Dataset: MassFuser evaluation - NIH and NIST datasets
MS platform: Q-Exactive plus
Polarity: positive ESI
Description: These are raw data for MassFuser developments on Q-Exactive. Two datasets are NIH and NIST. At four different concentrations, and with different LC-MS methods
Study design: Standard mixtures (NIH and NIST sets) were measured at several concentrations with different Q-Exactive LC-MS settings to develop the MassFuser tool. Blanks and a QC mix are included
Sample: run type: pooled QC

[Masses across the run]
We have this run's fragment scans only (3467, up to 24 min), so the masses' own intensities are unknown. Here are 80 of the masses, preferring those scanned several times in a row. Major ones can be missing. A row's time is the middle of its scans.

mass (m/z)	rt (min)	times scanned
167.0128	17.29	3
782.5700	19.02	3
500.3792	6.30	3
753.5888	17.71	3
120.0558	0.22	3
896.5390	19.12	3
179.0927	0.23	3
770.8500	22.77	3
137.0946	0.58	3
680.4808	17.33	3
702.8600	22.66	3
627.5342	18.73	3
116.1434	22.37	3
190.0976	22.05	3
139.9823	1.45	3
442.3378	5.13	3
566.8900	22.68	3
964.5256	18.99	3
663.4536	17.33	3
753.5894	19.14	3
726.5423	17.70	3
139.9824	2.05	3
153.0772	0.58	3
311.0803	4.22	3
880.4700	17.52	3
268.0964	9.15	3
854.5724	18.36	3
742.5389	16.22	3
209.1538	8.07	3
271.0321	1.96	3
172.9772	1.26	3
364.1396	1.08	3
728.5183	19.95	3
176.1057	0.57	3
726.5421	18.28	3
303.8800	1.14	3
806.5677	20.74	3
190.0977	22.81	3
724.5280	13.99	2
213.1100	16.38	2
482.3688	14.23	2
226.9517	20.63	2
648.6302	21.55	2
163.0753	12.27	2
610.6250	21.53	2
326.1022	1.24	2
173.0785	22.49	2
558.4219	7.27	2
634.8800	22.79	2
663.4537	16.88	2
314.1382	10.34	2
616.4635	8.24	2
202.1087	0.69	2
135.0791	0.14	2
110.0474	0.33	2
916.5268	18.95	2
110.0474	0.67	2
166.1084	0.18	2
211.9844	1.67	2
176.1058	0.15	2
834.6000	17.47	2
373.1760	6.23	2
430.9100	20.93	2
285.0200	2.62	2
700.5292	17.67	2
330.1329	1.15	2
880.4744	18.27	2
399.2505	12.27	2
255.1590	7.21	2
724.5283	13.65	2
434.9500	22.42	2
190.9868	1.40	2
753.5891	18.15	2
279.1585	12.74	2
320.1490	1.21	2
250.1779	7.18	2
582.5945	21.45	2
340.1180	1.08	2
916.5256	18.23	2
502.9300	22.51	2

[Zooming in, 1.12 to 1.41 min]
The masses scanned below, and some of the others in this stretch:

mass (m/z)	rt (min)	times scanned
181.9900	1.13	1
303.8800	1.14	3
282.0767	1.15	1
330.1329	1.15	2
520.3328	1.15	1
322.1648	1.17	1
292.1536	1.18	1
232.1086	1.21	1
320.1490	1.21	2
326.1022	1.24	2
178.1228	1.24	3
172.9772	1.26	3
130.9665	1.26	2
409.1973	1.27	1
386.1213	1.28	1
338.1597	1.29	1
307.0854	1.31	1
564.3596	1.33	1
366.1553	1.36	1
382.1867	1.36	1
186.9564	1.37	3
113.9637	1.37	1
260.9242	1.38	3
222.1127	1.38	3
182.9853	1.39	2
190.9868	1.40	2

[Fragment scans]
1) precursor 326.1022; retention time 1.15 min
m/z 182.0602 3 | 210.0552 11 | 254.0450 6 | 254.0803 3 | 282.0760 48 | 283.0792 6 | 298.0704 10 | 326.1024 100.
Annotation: Ion formula C18H16NO5+; adduct and structure open.
Fragment ions:
  182.0602 C12H8NO+
  210.0552 C13H8NO2+
  254.0450 C14H8NO4+ (loss of C4H8O)
  254.0803 C15H12NO3+ (loss of C3H4O2)
  282.0760 C16H12NO4+ (loss of C2H4O)
  298.0704 C16H12NO5+ (loss of C2H4)
  326.1024 C18H16NO5+ precursor

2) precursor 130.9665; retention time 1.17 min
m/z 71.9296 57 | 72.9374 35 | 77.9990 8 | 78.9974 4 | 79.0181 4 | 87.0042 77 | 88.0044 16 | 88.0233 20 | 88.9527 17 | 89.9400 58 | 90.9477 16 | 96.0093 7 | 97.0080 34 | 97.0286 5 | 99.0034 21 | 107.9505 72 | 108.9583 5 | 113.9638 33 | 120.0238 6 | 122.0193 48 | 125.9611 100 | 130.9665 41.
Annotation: Reads as iron adduct ion (FeC2H5NO2+).

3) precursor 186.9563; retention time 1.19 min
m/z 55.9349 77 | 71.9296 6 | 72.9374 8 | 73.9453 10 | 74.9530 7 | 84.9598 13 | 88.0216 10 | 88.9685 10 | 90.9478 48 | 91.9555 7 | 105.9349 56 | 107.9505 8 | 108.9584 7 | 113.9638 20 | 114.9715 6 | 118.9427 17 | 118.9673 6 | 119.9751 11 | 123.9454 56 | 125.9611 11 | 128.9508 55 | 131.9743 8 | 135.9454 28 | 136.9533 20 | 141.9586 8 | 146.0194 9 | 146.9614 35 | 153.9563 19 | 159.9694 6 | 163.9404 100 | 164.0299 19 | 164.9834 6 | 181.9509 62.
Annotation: Reads as inorganic or metal-containing ion.

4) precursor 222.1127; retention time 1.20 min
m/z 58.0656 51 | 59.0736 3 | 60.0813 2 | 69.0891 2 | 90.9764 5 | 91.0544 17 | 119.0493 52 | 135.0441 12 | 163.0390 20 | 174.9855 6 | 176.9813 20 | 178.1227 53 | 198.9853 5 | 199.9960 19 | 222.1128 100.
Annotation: Best ion formula, uncertain: C12H16NO3+.
Fragment ions:
  58.0656 C3H8N+
  60.0813 C3H10N+
  91.0544 C7H7+
  119.0493 C8H7O+
  135.0441 C8H7O2+ (loss of C4H9NO)
  163.0390 C9H7O3+ (loss of C3H9N)
  178.1227 C11H16NO+ (loss of CO2)
  222.1128 C12H16NO3+ precursor

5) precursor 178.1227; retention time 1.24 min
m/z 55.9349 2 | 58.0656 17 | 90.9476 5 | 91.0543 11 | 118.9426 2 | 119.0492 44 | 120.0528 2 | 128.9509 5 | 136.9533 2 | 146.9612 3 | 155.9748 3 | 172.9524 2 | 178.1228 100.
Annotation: [M]+ of C11H16NO, probably trimethyl(phenacyl)azanium, C[N+](C)(C)CC(=O)c1ccccc1. A better scan would help confirm this.
Ranked candidates for C11H16NO [M]+:
  trimethyl(phenacyl)azanium, C[N+](C)(C)CC(=O)c1ccccc1: 72%
  something else: 28%
Fragment ions:
  58.0656 C3H8N+ dimethyliminium
  91.0543 C7H7+ (loss of C4H9NO)
  119.0492 C8H7O+ from *CC(=O)c1ccccc1
  178.1228 C11H16NO+ precursor

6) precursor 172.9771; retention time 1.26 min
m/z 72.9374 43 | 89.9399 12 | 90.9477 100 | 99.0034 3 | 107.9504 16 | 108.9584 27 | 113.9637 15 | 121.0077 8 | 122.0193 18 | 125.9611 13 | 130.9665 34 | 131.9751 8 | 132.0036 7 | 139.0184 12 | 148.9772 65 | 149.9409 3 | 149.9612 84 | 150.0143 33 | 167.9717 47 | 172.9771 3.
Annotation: Reads as inorganic or metal-containing ion.

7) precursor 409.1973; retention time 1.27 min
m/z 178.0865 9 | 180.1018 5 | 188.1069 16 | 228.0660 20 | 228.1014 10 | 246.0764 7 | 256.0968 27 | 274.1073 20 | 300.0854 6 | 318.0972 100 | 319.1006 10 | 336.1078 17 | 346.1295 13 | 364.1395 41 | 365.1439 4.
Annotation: Losses from the precursor: C2H7N to 364.1395. No formula scored well. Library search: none.

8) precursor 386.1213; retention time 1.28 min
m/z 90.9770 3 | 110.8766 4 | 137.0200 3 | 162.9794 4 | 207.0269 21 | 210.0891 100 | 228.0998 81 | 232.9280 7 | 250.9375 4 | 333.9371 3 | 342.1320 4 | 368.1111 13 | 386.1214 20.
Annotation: Best ion formula, uncertain: C18H21NNaO7+.
Fragment ions:
  207.0269 C8H8NaO5+
  210.0891 C12H13NNaO+
  228.0998 C12H15NNaO2+
  342.1320 C17H21NNaO5+ (loss of CO2)
  368.1111 C18H19NNaO6+ (loss of H2O)
  386.1214 C18H21NNaO7+ precursor

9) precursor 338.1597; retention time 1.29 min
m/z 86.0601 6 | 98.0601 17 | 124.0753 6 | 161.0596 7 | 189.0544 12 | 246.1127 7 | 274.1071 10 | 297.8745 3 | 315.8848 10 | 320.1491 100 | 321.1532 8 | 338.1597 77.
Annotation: Ion C17H24NO6+, likely [M+H]+ of C17H23NO6; structure open.
Fragment ions:
  86.0601 C4H8NO+
  98.0601 C5H8NO+
  124.0753 C7H10NO+
  161.0596 C10H9O2+
  189.0544 C11H9O3+
  246.1127 C14H16NO3+ (loss of C3H8O3)
  274.1071 C15H16NO4+
  320.1491 C17H22NO5+ (loss of H2O)
  338.1597 C17H24NO6+ precursor

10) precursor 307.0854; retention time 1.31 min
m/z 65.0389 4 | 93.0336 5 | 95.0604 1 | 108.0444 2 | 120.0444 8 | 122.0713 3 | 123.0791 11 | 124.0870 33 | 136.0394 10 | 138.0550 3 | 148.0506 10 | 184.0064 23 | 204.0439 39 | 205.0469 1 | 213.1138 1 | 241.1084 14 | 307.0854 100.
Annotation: [M+H]+ of C13H14N4O3S, probably Cc1cc(C)nc(NS(=O)(=O)c2ccc(NC=O)cc2)n1. Class: Benzene and substituted derivatives.
Ranked candidates for C13H14N4O3S [M+H]+:
  Cc1cc(C)nc(NS(=O)(=O)c2ccc(NC=O)cc2)n1: 73%
  something else: 27%
Fragment ions:
  65.0389 C5H5+
  93.0336 C6H5O+
  108.0444 C6H6NO+
  120.0444 C7H6NO+ from *c1ccc(NC=O)cc1
  122.0713 C6H8N3+ from *Nc1nc(C)cc(C)n1
  123.0791 C6H9N3+•
  124.0870 C6H10N3+ from *Nc1nc(C)cc(C)n1
  136.0394 C7H6NO2+
  138.0550 C7H8NO2+
  148.0506 C7H6N3O+
  184.0064 C7H6NO3S+ from *S(=O)(=O)c1ccc(NC=O)cc1
  204.0439 C6H10N3O3S+
  241.1084 C13H13N4O+ (loss of H2O2S)
  307.0854 C13H15N4O3S+ precursor

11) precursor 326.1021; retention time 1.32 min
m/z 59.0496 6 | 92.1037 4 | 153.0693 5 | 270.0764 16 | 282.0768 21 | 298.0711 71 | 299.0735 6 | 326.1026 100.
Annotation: Ion C18H16NO5+, likely [M+H]+ of C18H15NO5; structure open.
Fragment ions:
  59.0496 C3H7O+
  153.0693 C12H9+
  270.0764 C15H12NO4+ (loss of C3H4O)
  282.0768 C16H12NO4+ (loss of C2H4O)
  298.0711 C16H12NO5+ (loss of C2H4)
  326.1026 C18H16NO5+ precursor

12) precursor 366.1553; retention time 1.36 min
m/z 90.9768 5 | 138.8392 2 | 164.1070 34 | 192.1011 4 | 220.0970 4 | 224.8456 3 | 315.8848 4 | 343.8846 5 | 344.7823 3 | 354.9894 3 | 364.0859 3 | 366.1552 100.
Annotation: Losses from the precursor: C6H10O4 to 220.0970. Formula candidates: C18H24NO7+ 0.16. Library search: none.

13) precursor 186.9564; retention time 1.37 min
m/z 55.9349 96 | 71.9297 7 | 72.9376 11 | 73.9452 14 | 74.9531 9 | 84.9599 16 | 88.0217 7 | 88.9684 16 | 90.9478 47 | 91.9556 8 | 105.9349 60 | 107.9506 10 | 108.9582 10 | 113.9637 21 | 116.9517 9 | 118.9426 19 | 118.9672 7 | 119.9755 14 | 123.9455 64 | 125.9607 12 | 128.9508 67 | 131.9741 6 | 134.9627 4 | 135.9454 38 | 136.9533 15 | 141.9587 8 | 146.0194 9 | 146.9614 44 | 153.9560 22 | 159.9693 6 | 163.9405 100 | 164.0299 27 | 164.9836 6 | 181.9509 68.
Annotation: Reads as inorganic or metal-containing ion.

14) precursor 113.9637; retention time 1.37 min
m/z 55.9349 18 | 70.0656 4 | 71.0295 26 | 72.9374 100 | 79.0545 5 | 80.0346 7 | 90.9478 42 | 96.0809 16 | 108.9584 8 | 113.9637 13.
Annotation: Reads as iron adduct ion (FeC2H4NO+).

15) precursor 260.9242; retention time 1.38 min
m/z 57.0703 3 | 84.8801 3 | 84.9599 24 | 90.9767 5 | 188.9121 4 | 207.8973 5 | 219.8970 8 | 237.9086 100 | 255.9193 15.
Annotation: Reads as inorganic or metal-containing ion.

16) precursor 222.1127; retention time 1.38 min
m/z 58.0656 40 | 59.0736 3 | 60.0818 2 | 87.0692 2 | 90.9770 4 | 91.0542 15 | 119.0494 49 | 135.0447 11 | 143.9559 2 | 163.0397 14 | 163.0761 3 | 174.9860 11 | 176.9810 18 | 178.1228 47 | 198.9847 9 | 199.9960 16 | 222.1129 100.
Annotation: Best ion formula, uncertain: C12H16NO3+.
Fragment ions:
  58.0656 C3H8N+
  91.0542 C7H7+
  119.0494 C8H7O+
  135.0447 C8H7O2+ (loss of C4H9NO)
  163.0397 C9H7O3+ (loss of C3H9N)
  163.0761 C10H11O2+ (loss of C2H5NO)
  178.1228 C11H16NO+ (loss of CO2)
  222.1129 C12H16NO3+ precursor

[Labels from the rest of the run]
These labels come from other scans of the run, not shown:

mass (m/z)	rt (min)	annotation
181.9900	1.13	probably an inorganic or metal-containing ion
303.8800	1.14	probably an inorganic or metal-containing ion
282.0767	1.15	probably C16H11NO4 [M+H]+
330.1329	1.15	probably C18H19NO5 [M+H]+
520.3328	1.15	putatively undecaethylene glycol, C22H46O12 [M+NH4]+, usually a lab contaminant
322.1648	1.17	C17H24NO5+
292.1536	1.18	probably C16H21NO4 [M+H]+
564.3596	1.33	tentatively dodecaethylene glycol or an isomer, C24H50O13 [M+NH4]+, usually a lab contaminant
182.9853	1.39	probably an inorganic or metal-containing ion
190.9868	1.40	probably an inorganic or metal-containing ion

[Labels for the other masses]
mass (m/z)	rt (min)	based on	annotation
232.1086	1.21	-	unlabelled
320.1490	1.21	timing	probably [M+H-H2O]+ of the molecule that gives 338.1597 (C17H23NO6)
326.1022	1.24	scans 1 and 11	probably C18H15NO5 [M+H]+
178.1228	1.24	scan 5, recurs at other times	likely trimethyl(phenacyl)azanium, C11H16NO [M]+ (perhaps background, or a peak's tail)
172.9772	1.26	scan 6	probably an inorganic or metal-containing ion
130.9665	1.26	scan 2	probably an iron adduct ion
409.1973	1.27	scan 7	unlabelled
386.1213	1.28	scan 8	tentatively C18H21NNaO7+
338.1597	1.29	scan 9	probably C17H23NO6 [M+H]+
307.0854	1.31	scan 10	likely Cc1cc(C)nc(NS(=O)(=O)c2ccc(NC=O)cc2)n1, C13H14N4O3S [M+H]+
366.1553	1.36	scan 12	unlabelled
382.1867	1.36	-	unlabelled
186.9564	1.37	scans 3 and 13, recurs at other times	probably an inorganic or metal-containing ion (perhaps background, or a peak's tail)
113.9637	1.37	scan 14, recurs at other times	probably an iron adduct ion (perhaps background, or a peak's tail)
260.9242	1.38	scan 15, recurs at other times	probably an inorganic or metal-containing ion (perhaps background, or a peak's tail)
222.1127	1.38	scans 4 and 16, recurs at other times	tentatively C12H16NO3+ (perhaps background, or a peak's tail)

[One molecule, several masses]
- At 1.29 min, 2 masses probably come from one molecule, C17H23NO6: 338.1597 [M+H]+ and 320.1490 [M+H-H2O]+.